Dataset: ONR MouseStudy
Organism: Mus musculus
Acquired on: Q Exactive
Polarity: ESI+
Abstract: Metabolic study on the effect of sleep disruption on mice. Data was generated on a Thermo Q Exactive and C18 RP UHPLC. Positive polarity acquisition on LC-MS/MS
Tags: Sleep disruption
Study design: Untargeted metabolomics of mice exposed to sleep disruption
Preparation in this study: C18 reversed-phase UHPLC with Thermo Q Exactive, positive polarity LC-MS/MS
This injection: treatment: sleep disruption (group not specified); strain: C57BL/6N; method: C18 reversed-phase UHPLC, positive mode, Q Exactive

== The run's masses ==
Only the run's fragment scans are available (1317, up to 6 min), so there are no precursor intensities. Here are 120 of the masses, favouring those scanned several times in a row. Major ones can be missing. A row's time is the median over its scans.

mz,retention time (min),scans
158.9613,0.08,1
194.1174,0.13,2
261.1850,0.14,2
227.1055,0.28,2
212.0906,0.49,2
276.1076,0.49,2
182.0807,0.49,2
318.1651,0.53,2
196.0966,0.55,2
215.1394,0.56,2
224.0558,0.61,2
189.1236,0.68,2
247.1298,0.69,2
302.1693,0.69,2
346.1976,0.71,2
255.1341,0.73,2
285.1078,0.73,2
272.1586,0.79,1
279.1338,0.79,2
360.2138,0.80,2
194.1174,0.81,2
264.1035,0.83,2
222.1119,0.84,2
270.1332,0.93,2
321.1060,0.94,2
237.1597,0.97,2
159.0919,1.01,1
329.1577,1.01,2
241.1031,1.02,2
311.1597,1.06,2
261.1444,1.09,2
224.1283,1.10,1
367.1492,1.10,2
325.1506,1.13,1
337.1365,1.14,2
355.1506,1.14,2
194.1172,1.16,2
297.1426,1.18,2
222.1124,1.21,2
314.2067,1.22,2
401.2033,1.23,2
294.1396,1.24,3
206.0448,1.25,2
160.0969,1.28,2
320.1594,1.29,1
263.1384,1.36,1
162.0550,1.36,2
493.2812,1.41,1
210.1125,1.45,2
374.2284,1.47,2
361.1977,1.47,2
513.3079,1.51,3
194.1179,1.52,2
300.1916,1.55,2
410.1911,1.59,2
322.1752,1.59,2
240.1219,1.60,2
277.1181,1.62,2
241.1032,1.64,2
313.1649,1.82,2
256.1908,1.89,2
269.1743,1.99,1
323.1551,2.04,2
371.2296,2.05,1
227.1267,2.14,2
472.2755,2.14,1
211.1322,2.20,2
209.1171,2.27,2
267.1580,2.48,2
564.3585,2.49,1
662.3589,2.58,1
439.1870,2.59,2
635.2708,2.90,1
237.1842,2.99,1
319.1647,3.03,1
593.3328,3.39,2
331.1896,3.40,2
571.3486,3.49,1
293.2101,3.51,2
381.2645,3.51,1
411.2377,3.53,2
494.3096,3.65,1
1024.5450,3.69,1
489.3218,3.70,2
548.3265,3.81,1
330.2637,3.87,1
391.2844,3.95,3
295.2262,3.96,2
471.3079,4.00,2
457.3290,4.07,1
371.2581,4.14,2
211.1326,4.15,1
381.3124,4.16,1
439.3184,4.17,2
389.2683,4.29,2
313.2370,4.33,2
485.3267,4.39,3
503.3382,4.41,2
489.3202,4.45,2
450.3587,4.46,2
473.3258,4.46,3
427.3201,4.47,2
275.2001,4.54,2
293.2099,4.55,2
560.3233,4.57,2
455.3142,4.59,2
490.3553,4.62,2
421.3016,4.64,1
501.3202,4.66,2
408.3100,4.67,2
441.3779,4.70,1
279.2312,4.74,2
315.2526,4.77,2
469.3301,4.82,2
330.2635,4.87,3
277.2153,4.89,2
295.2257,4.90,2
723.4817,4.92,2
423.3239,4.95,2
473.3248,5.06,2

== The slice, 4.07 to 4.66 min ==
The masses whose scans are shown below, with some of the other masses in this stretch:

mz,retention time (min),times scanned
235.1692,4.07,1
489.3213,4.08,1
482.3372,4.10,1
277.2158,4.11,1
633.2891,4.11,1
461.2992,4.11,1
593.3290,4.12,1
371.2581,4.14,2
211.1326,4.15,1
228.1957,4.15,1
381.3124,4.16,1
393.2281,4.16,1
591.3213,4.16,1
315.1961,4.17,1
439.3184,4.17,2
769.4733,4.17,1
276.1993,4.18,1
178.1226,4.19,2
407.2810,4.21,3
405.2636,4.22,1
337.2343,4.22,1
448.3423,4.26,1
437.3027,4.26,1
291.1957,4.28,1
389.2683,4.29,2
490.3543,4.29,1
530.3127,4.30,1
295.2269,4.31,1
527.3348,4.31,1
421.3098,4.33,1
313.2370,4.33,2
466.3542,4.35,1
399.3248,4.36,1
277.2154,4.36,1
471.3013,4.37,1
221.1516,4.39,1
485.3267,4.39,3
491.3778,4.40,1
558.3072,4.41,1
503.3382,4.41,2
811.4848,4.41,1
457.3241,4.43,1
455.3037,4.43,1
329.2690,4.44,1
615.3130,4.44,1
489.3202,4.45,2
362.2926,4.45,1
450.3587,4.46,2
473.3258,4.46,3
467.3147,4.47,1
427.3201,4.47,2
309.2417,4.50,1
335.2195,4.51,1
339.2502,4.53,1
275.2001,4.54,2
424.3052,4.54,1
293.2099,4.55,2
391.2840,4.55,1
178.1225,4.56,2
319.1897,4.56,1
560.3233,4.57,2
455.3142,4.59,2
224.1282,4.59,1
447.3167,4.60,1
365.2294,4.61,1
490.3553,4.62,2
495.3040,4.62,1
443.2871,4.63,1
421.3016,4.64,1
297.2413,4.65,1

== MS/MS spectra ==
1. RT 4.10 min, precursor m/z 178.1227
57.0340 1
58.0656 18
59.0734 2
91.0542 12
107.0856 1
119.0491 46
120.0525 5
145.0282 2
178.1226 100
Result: The ion is C11H16NO+.
Peaks: 178.1226 C11H16NO+ (precursor); 119.0491 C8H7O+ loss of C3H9N; 91.0542 C7H7+ loss of C4H9NO; 58.0656 C3H8N+ loss of C8H8O
Ranked candidates for C11H16NO [M]+: (3-formylphenyl)methyl-trimethylazanium, C[N+](C)(C)Cc1cccc(C=O)c1 34%; (2-formylphenyl)methyl-trimethylazanium, C[N+](C)(C)Cc1ccccc1C=O 27%; trimethyl(phenacyl)azanium, C[N+](C)(C)CC(=O)c1ccccc1 16%; (4-formylphenyl)methyl-trimethylazanium, C[N+](C)(C)Cc1ccc(C=O)cc1 4%; other 19%

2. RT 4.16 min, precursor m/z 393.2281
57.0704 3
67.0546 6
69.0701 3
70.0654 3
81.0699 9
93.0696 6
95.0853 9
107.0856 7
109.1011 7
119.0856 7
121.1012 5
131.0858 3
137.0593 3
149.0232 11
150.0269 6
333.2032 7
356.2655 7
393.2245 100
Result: By mass alone: 131.0858 C10H11+, 121.1012 C9H13+, 119.0856 C9H11+, 109.1011 C8H13+, 107.0856 C8H11+, 95.0853 C7H11+, 93.0696 C7H9+, 81.0699 C6H9+, 70.0654 C4H8N+, 69.0701 C5H9+, 67.0546 C5H7+, 57.0704 C4H9+. Possible markers: 70.0654 (proline immonium).

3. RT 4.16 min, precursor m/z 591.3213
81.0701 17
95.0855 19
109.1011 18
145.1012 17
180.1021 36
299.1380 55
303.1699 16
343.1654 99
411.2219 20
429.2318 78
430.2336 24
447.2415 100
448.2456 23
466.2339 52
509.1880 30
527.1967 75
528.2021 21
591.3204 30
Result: By mass alone: 145.1012 C11H13+, 109.1011 C8H13+, 95.0855 C7H11+, 81.0701 C6H9+.

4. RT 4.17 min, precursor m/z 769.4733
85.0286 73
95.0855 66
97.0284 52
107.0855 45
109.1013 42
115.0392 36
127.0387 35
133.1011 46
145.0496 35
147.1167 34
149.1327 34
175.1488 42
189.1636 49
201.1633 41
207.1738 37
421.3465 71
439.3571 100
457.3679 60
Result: By mass alone: 149.1327 C11H17+, 147.1167 C11H15+, 133.1011 C10H13+, 115.0392 C5H7O3+, 109.1013 C8H13+, 107.0855 C8H11+, 95.0855 C7H11+, 85.0286 C4H5O2+.

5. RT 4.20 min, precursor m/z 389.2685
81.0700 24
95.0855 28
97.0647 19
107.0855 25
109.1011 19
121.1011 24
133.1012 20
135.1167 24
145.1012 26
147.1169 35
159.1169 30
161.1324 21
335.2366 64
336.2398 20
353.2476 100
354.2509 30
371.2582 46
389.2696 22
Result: The ion is C24H37O4+. Likely class: Steroids and steroid derivatives.
Peaks: 389.2696 C24H37O4+ (precursor); 371.2582 C24H35O3+ loss of H2O; 353.2476 C24H33O2+ loss of 2 H2O; 335.2366 C24H31O+ loss of 3 H2O; 161.1324 C12H17+; 159.1169 C12H15+; 147.1169 C11H15+; 145.1012 C11H13+; 135.1167 C10H15+; 133.1012 C10H13+; 121.1011 C9H13+; 109.1011 C8H13+; 107.0855 C8H11+; 97.0647 C6H9O+; 95.0855 C7H11+; 81.0700 C6H9+

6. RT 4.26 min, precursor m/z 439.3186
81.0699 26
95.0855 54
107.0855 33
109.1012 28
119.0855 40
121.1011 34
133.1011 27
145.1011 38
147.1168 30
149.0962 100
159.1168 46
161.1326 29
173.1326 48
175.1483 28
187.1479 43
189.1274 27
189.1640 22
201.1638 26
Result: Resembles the [M+H]+ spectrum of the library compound (COC(=O)C1(C)CCC2(C)CCC3(C)C(=C2C1)CC(=O)C1C2(C)CCC(=O)C(C)(C)C2CCC13C, m/z 483.3469); the precursor differs by -C2H4O. So [M+H]+ of C29H42O3. The formula is firmer than the structure.
Peaks: 189.1640 C14H21+; 189.1274 C13H17O+; 187.1479 C14H19+; 175.1483 C13H19+; 173.1326 C13H17+; 161.1326 C12H17+; 159.1168 C12H15+; 149.0962 C10H13O+; 147.1168 C11H15+; 145.1011 C11H13+; 133.1011 C10H13+; 121.1011 C9H13+; 119.0855 C9H11+; 109.1012 C8H13+; 107.0855 C8H11+; 95.0855 C7H11+; 81.0699 C6H9+

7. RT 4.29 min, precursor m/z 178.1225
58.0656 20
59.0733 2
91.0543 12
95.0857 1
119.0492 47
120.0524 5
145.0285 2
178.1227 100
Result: The ion is C11H16NO+. Likely class: Benzene and substituted derivatives.
Peaks: 178.1227 C11H16NO+ (precursor); 119.0492 C8H7O+ loss of C3H9N; 91.0543 C7H7+ loss of C4H9NO; 58.0656 C3H8N+ loss of C8H8O
Ranked candidates for C11H16NO [M]+: (3-formylphenyl)methyl-trimethylazanium, C[N+](C)(C)Cc1cccc(C=O)c1 34%; (2-formylphenyl)methyl-trimethylazanium, C[N+](C)(C)Cc1ccccc1C=O 27%; trimethyl(phenacyl)azanium, C[N+](C)(C)CC(=O)c1ccccc1 16%; (4-formylphenyl)methyl-trimethylazanium, C[N+](C)(C)Cc1ccc(C=O)cc1 4%; other 19%

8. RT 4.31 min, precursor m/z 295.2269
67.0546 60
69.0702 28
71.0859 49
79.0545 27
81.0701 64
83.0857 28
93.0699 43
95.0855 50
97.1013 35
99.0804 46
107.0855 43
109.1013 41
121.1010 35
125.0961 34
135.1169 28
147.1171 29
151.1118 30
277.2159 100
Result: The ion is C18H31O3+.
Peaks: 277.2159 C18H29O2+ loss of H2O; 151.1118 C10H15O+ loss of C8H16O2; 147.1171 C11H15+ loss of C7H16O3; 135.1169 C10H15+ loss of C8H16O3; 125.0961 C8H13O+ loss of C10H18O2; 121.1010 C9H13+ loss of C9H18O3; 109.1013 C8H13+ loss of C10H18O3; 107.0855 C8H11+ loss of C10H20O3; 99.0804 C6H11O+ loss of C12H20O2; 97.1013 C7H13+ loss of C11H18O3; 95.0855 C7H11+; 93.0699 C7H9+; 83.0857 C6H11+; 81.0701 C6H9+; 79.0545 C6H7+; 71.0859 C5H11+; 69.0702 C5H9+; 67.0546 C5H7+

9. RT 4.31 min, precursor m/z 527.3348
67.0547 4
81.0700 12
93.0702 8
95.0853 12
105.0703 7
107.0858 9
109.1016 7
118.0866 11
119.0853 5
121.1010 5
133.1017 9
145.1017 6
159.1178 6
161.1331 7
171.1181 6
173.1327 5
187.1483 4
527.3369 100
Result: By mass alone: 173.1327 C13H17+, 161.1331 C12H17+, 145.1017 C11H13+, 133.1017 C10H13+, 121.1010 C9H13+, 119.0853 C9H11+, 118.0866 C5H12NO2+, 109.1016 C8H13+, 107.0858 C8H11+, 105.0703 C8H9+, 95.0853 C7H11+, 93.0702 C7H9+, 81.0700 C6H9+, 67.0547 C5H7+.

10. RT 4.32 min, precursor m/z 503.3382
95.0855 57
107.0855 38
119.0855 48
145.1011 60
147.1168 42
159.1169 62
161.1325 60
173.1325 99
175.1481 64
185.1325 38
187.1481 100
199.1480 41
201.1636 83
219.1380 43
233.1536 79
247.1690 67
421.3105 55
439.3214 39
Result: [M+H]+ of C30H46O6. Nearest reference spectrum ilexgeninA, C1(C)(O)C(C)CCC2(C(=O)O)CCC3(C)C(=CCC4C5(C)CCC(O)C(C)(C(=O)O)C5CCC43C)C21; the fit is partial, so an isomer is as likely. Class: Prenol lipids.
Peaks: 439.3214 C29H43O3+ loss of CH2O2 + H2O; 421.3105 C29H41O2+; 247.1690 C16H23O2+; 219.1380 C14H19O2+; 201.1636 C15H21+; 199.1480 C15H19+; 187.1481 C14H19+; 185.1325 C14H17+; 175.1481 C13H19+; 173.1325 C13H17+; 161.1325 C12H17+; 159.1169 C12H15+; 147.1168 C11H15+; 145.1011 C11H13+; 119.0855 C9H11+; 107.0855 C8H11+; 95.0855 C7H11+

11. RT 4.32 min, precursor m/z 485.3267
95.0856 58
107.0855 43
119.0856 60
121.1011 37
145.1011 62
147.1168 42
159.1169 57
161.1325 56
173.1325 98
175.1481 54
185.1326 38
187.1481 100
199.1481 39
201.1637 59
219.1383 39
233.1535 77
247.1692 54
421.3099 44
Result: Appears at about the same time as scan 10, and the two masses fit one molecule, C30H46O6, as [M+H]+ there and [M+H-H2O]+ here. That would make the ion C30H45O5+.
Peaks: 421.3099 C29H41O2+ loss of CH2O2 + H2O; 233.1535 C15H21O2+; 219.1383 C14H19O2+; 201.1637 C15H21+; 199.1481 C15H19+; 187.1481 C14H19+; 185.1326 C14H17+; 175.1481 C13H19+; 173.1325 C13H17+; 161.1325 C12H17+; 159.1169 C12H15+; 147.1168 C11H15+; 145.1011 C11H13+; 121.1011 C9H13+; 119.0856 C9H11+; 107.0855 C8H11+; 95.0856 C7H11+

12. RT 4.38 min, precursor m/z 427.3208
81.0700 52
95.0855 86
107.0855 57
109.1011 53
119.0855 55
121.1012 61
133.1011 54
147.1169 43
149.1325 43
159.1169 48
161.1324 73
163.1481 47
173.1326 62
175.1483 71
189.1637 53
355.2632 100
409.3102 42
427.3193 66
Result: The ion is C28H43O3+.
Peaks: 427.3193 C28H43O3+ (precursor); 409.3102 C28H41O2+ loss of H2O; 355.2632 C24H35O2+ loss of C4H8O; 189.1637 C14H21+; 175.1483 C13H19+; 173.1326 C13H17+; 163.1481 C12H19+; 161.1324 C12H17+; 159.1169 C12H15+; 149.1325 C11H17+; 147.1169 C11H15+; 133.1011 C10H13+; 121.1012 C9H13+; 119.0855 C9H11+; 109.1011 C8H13+; 107.0855 C8H11+; 95.0855 C7H11+; 81.0700 C6H9+

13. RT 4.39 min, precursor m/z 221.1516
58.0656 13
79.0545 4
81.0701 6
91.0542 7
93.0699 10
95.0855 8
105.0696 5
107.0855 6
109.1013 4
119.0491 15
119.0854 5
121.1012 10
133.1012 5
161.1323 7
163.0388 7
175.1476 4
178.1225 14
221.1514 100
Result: Ion formula probably C12H22NaO2+. The call may need more than this one scan.
Peaks: 221.1514 C12H22NaO2+ (precursor); 161.1323 C12H17+; 133.1012 C10H13+; 121.1012 C9H13+; 119.0854 C9H11+; 109.1013 C8H13+ loss of C4H9NaO2; 107.0855 C8H11+; 105.0696 C8H9+; 95.0855 C7H11+ loss of C5H11NaO2; 93.0699 C7H9+; 91.0542 C7H7+; 81.0701 C6H9+ loss of C6H13NaO2; 79.0545 C6H7+

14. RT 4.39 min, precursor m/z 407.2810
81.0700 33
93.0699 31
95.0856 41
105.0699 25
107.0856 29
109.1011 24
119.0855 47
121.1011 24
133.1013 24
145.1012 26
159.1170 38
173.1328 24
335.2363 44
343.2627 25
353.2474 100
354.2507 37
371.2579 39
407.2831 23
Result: Likely formula C24H38O5 ([M+H]+, ion C24H39O5+).
Peaks: 407.2831 C24H39O5+ (precursor); 371.2579 C24H35O3+ loss of 2 H2O; 353.2474 C24H33O2+ loss of 3 H2O; 343.2627 C23H35O2+ loss of CH2O2 + H2O; 335.2363 C24H31O+; 173.1328 C13H17+; 159.1170 C12H15+; 145.1012 C11H13+; 133.1013 C10H13+; 121.1011 C9H13+; 119.0855 C9H11+; 109.1011 C8H13+; 107.0856 C8H11+; 105.0699 C8H9+; 95.0856 C7H11+; 93.0699 C7H9+; 81.0700 C6H9+
Ranked candidates for C24H38O5 [M+H]+: CC(CCC(=O)O)C1CCC2C3C(=O)C(O)C4CC(O)CCC4(C)C3CCC12C 14%; 3alpha,12beta-Dihydroxy-11-oxo-5beta-cholan-24-oic Acid, CC(CCC(=O)O)C1CCC2C3CCC4CC(O)CCC4(C)C3C(=O)C(O)C12C 6%; 7-Ketodeoxycholic acid, CC(CCC(=O)O)C1CCC2C3C(=O)CC4CC(O)CCC4(C)C3CC(O)C12C 4%; CC(CCC(=O)O)C1CCC2C3CCC4CC(O)CCC4(C)C3CC(=O)OC12C 4%; other 72%

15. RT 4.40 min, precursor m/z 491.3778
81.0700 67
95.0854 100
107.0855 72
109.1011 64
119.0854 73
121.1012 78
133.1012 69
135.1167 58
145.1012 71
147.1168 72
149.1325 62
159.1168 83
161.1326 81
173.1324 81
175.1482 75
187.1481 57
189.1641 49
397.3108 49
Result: By mass alone: 173.1324 C13H17+, 161.1326 C12H17+, 159.1168 C12H15+, 149.1325 C11H17+, 147.1168 C11H15+, 145.1012 C11H13+, 135.1167 C10H15+, 133.1012 C10H13+, 121.1012 C9H13+, 119.0854 C9H11+, 109.1011 C8H13+, 107.0855 C8H11+, 95.0854 C7H11+, 81.0700 C6H9+.

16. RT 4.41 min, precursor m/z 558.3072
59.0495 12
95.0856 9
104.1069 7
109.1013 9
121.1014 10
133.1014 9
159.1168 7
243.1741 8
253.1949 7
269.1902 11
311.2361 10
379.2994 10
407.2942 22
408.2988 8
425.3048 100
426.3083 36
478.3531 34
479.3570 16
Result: Ion formula probably C28H48NO8S+.

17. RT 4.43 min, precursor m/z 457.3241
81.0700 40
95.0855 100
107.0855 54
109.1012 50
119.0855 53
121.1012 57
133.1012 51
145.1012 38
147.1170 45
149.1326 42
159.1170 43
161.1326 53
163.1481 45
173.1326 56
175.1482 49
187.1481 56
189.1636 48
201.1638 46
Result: By mass alone: 173.1326 C13H17+, 163.1481 C12H19+, 161.1326 C12H17+, 159.1170 C12H15+, 149.1326 C11H17+, 147.1170 C11H15+, 145.1012 C11H13+, 133.1012 C10H13+, 121.1012 C9H13+, 119.0855 C9H11+, 109.1012 C8H13+, 107.0855 C8H11+, 95.0855 C7H11+, 81.0700 C6H9+. Formula candidates: C28H45N2OS+, score 0.10.

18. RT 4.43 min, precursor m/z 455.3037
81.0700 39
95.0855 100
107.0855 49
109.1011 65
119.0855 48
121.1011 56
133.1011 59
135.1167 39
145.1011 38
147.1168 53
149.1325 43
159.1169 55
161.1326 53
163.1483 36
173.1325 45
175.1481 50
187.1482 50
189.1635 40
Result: By mass alone: 173.1325 C13H17+, 163.1483 C12H19+, 161.1326 C12H17+, 159.1169 C12H15+, 149.1325 C11H17+, 147.1168 C11H15+, 145.1011 C11H13+, 135.1167 C10H15+, 133.1011 C10H13+, 121.1011 C9H13+, 119.0855 C9H11+, 109.1011 C8H13+, 107.0855 C8H11+, 95.0855 C7H11+, 81.0700 C6H9+.

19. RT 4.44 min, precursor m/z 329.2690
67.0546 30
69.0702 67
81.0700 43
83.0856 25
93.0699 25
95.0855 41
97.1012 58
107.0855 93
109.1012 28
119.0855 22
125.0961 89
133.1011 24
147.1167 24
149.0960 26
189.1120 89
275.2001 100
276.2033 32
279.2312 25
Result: Likely formula C19H36O4 ([M+H]+, ion C19H37O4+).
Peaks: 279.2312 C18H31O2+; 189.1120 C9H17O4+ loss of C10H20; 149.0960 C10H13O+; 147.1167 C11H15+; 133.1011 C10H13+; 125.0961 C8H13O+; 119.0855 C9H11+; 109.1012 C8H13+; 107.0855 C8H11+; 97.1012 C7H13+; 95.0855 C7H11+; 93.0699 C7H9+; 83.0856 C6H11+; 81.0700 C6H9+; 69.0702 C5H9+; 67.0546 C5H7+

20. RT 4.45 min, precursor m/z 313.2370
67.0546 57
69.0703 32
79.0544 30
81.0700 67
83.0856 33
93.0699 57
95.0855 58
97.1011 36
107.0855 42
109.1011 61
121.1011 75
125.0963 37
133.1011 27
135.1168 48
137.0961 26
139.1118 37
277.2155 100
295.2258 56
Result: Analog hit: FA 18:2;O3 | [M+H-H2O]+ | delta +2.0157 | +H2. Ion formula C18H33O4+. Probably two more hydrogens (a reduced form); the site is not known. The formula is firmer than the structure.
Peaks: 295.2258 C18H31O3+ loss of H2O; 277.2155 C18H29O2+ loss of 2 H2O; 139.1118 C9H15O+ loss of C9H18O3; 137.0961 C9H13O+ loss of C9H20O3; 135.1168 C10H15+ loss of C8H18O4; 133.1011 C10H13+; 125.0963 C8H13O+ loss of C10H20O3; 121.1011 C9H13+ loss of C9H20O4; 109.1011 C8H13+; 107.0855 C8H11+; 97.1011 C7H13+; 95.0855 C7H11+; 93.0699 C7H9+; 83.0856 C6H11+; 81.0700 C6H9+; 79.0544 C6H7+; 69.0703 C5H9+; 67.0546 C5H7+

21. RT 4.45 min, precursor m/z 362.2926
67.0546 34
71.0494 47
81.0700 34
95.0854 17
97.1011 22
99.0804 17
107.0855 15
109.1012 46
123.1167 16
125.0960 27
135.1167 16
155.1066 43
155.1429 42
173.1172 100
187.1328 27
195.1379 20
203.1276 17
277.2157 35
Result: A weak lead: FA 19:1;O3, C19H36O5, [M+NH4]+.
Peaks: 277.2157 C18H29O2+; 203.1276 C10H19O4+ loss of C9H21NO; 195.1379 C12H19O2+; 187.1328 C10H19O3+ loss of C9H21NO2; 173.1172 C9H17O3+ loss of C10H23NO2; 155.1429 C10H19O+; 155.1066 C9H15O2+; 135.1167 C10H15+; 125.0960 C8H13O+; 123.1167 C9H15+; 109.1012 C8H13+; 107.0855 C8H11+; 99.0804 C6H11O+; 97.1011 C7H13+; 95.0854 C7H11+; 81.0700 C6H9+; 71.0494 C4H7O+; 67.0546 C5H7+

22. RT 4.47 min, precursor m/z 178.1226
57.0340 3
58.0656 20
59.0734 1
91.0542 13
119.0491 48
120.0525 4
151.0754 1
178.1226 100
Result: The ion is C11H16NO+.
Peaks: 178.1226 C11H16NO+ (precursor); 119.0491 C8H7O+ loss of C3H9N; 91.0542 C7H7+ loss of C4H9NO; 58.0656 C3H8N+ loss of C8H8O; 57.0340 C3H5O+ loss of C8H11N
Ranked candidates for C11H16NO [M]+: (3-formylphenyl)methyl-trimethylazanium, C[N+](C)(C)Cc1cccc(C=O)c1 34%; (2-formylphenyl)methyl-trimethylazanium, C[N+](C)(C)Cc1ccccc1C=O 27%; trimethyl(phenacyl)azanium, C[N+](C)(C)CC(=O)c1ccccc1 16%; (4-formylphenyl)methyl-trimethylazanium, C[N+](C)(C)Cc1ccc(C=O)cc1 4%; other 19%

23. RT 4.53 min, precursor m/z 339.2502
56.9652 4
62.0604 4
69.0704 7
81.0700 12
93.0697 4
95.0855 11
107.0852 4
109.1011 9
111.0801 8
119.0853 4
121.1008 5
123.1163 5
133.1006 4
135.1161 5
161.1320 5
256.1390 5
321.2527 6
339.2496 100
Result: Ion formula probably C18H36NaO4+. Likely class: Fatty Acyls.
Peaks: 339.2496 C18H36NaO4+ (precursor); 161.1320 C12H17+; 135.1161 C10H15+; 133.1006 C10H13+; 123.1163 C9H15+; 121.1008 C9H13+; 119.0853 C9H11+; 111.0801 C7H11O+; 109.1011 C8H13+; 107.0852 C8H11+; 95.0855 C7H11+; 93.0697 C7H9+; 81.0700 C6H9+; 69.0704 C5H9+
Ranked candidates for C18H36O4 [M+Na]+: 9,10-Dihydroxystearic acid, CCCCCCCCC(O)C(O)CCCCCCCC(=O)O 26%; other 74%

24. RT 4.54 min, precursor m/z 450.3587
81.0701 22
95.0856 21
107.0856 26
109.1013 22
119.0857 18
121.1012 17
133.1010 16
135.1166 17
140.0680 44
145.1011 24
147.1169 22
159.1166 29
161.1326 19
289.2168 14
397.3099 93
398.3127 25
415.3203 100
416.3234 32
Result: Likely formula C27H44O4 ([M+NH4]+, ion C27H48NO4+). Likely class: Steroids and steroid derivatives.
Peaks: 415.3203 C27H43O3+ loss of H2O + NH3; 397.3099 C27H41O2+ loss of 2 H2O + NH3; 289.2168 C19H29O2+ loss of C8H19NO2; 161.1326 C12H17+; 159.1166 C12H15+; 147.1169 C11H15+; 145.1011 C11H13+; 135.1166 C10H15+; 133.1010 C10H13+; 121.1012 C9H13+; 119.0857 C9H11+; 109.1013 C8H13+; 107.0856 C8H11+; 95.0856 C7H11+; 81.0701 C6H9+
Ranked candidates for C27H44O4 [M+NH4]+: Calcitetrol, C=C1C(=CC=C2CCCC3(C)C2CCC3C(C)CCC(O)C(C)(C)O)CC(O)CC1O 25%; 3alpha,7beta-dihydroxy-5beta-cholest-24-en-26-oic acid, CC(=CCCC(C)C1CCC2C3C(O)CC4CC(O)CCC4(C)C3CCC12C)C(=O)O 5%; C=C1CCC(O)CC1=CC=C1CCCC2(C)C1CCC2C(C)CCC(O)C(C)(O)CO 3%; CC(CCCC(C)C1CCC2C3CCC4CC(=O)CCC4(C)C3CC(O)C12C)C(=O)O (in silico) 3%; other 64%

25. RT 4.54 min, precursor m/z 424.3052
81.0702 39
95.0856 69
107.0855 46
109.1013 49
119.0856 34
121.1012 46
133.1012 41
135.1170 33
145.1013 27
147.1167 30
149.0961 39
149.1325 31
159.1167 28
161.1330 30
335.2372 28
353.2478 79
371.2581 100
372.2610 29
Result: The ion is C24H42NO5+.
Peaks: 371.2581 C24H35O3+ loss of 2 H2O + NH3; 353.2478 C24H33O2+; 335.2372 C24H31O+; 161.1330 C12H17+; 159.1167 C12H15+; 149.1325 C11H17+; 149.0961 C10H13O+; 147.1167 C11H15+; 145.1013 C11H13+; 135.1170 C10H15+; 133.1012 C10H13+; 121.1012 C9H13+; 119.0856 C9H11+; 109.1013 C8H13+; 107.0855 C8H11+; 95.0856 C7H11+; 81.0702 C6H9+

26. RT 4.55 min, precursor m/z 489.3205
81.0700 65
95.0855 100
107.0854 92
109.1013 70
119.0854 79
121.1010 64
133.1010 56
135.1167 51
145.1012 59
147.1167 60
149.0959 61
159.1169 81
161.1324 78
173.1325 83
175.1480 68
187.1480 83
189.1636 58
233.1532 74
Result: Likely formula C29H44O6 ([M+H]+, ion C29H45O6+).
Peaks: 233.1532 C15H21O2+; 189.1636 C14H21+; 187.1480 C14H19+; 175.1480 C13H19+; 173.1325 C13H17+; 161.1324 C12H17+; 159.1169 C12H15+; 149.0959 C10H13O+; 147.1167 C11H15+; 145.1012 C11H13+; 135.1167 C10H15+; 133.1010 C10H13+; 121.1010 C9H13+; 119.0854 C9H11+; 109.1013 C8H13+; 107.0854 C8H11+; 95.0855 C7H11+; 81.0700 C6H9+
Ranked candidates for C29H44O6 [M+H]+: CC1(C)CCC2(C(=O)O)CCC3=C(CCC4C3(C)CCC3C4(C)CC(O)C(O)C3(C)C(=O)O)C2C1 16%; other 84%

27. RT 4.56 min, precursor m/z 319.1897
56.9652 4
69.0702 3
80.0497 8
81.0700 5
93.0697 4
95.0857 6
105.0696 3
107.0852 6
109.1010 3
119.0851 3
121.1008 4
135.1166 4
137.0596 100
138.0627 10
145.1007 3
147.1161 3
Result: Likely formula C19H26O4 ([M+H]+, ion C19H27O4+).
Peaks: 137.0596 C8H9O2+ loss of C11H18O2; 135.1166 C10H15+ loss of C9H12O4; 121.1008 C9H13+ loss of C10H14O4; 107.0852 C8H11+; 95.0857 C7H11+; 93.0697 C7H9+; 81.0700 C6H9+
Ranked candidates for C19H26O4 [M+H]+: COc1cc(C2OCC3(CO)C(C)C=C(C)C2C3C)ccc1O 5%; 2-Methoxyestriol, COc1cc2c(cc1O)CCC1C2CCC2(C)C(O)C(O)CC12 3%; CCC1C=C(C(=O)CCc2ccc(O)c(OC)c2)CCC1CO 3%; other 89%

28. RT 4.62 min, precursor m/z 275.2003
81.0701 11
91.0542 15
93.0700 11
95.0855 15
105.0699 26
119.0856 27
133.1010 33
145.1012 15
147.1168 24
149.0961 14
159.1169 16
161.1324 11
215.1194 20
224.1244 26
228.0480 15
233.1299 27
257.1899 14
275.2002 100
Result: The ion is C18H27O2+. Likely class: Fatty Acyls.
Peaks: 275.2002 C18H27O2+ (precursor); 257.1899 C18H25O+ loss of H2O; 161.1324 C12H17+ loss of C6H10O2; 159.1169 C12H15+ loss of C6H12O2; 149.0961 C10H13O+ loss of C8H14O; 147.1168 C11H15+ loss of C7H12O2; 145.1012 C11H13+ loss of C7H14O2; 133.1010 C10H13+ loss of C8H14O2; 119.0856 C9H11+ loss of C9H16O2; 105.0699 C8H9+ loss of C10H18O2; 95.0855 C7H11+ loss of C11H16O2; 93.0700 C7H9+ loss of C11H18O2; 91.0542 C7H7+ loss of C11H20O2; 81.0701 C6H9+ loss of C12H18O2

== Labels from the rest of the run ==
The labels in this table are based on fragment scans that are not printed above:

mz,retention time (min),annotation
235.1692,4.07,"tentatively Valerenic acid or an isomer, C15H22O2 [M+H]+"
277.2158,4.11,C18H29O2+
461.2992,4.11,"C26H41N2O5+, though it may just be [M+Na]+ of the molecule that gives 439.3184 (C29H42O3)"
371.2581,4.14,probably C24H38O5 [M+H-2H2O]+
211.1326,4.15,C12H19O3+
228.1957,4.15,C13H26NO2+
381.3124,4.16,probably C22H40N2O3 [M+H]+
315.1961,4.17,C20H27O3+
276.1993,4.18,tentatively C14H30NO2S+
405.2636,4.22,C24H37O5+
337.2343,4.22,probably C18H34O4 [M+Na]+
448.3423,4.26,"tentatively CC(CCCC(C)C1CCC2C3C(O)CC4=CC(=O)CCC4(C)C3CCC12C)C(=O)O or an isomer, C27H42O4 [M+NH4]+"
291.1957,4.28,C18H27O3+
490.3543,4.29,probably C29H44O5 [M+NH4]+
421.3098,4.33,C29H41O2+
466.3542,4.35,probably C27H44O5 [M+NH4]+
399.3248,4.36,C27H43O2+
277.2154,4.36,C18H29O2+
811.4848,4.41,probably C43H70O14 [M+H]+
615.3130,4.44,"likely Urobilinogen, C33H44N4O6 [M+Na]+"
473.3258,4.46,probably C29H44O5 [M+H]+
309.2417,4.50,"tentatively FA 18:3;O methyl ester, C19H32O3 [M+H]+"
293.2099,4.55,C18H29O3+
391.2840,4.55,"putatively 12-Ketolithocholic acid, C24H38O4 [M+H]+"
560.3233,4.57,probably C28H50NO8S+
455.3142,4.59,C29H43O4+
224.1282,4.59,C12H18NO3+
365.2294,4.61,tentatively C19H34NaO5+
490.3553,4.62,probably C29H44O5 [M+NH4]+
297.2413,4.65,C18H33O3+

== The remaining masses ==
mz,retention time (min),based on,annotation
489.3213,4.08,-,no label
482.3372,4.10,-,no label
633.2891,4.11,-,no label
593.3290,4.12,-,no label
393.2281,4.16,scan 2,no label
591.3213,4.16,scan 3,no label
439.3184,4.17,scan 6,probably C29H42O3 [M+H]+
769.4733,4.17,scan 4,no label
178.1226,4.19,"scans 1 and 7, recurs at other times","C11H16NO+ (perhaps background, or a peak's tail)"
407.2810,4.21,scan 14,probably C24H38O5 [M+H]+
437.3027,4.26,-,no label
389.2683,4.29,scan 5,C24H37O4+
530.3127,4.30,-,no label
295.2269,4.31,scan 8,C18H31O3+
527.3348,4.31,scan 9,no label
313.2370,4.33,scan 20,C18H33O4+
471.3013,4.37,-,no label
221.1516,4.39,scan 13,tentatively C12H22NaO2+
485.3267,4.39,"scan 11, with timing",probably [M+H-H2O]+ of the molecule that gives 503.3382 (tentatively ilexgeninA or an isomer)
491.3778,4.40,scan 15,no label
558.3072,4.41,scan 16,tentatively C28H48NO8S+
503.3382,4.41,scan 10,"tentatively ilexgeninA or an isomer, C30H46O6 [M+H]+"
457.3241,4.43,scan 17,no label
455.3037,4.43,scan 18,no label
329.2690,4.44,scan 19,probably C19H36O4 [M+H]+
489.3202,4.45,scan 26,probably C29H44O6 [M+H]+
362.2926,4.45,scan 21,"tentatively FA 19:1;O3, C19H36O5 [M+NH4]+"
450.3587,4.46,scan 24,probably C27H44O4 [M+NH4]+
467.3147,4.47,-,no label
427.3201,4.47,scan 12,C28H43O3+
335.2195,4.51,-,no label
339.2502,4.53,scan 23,tentatively C18H36NaO4+
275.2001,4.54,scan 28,C18H27O2+
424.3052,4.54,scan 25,C24H42NO5+
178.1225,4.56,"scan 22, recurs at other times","C11H16NO+ (perhaps background, or a peak's tail)"
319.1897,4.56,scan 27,probably C19H26O4 [M+H]+
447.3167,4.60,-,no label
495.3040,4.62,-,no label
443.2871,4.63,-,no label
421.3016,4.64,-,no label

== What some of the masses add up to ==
- At 4.41 min, 2 masses probably come from one molecule, tentatively ilexgeninA or an isomer (C30H46O6): 503.3382 [M+H]+ and 485.3267 [M+H-H2O]+.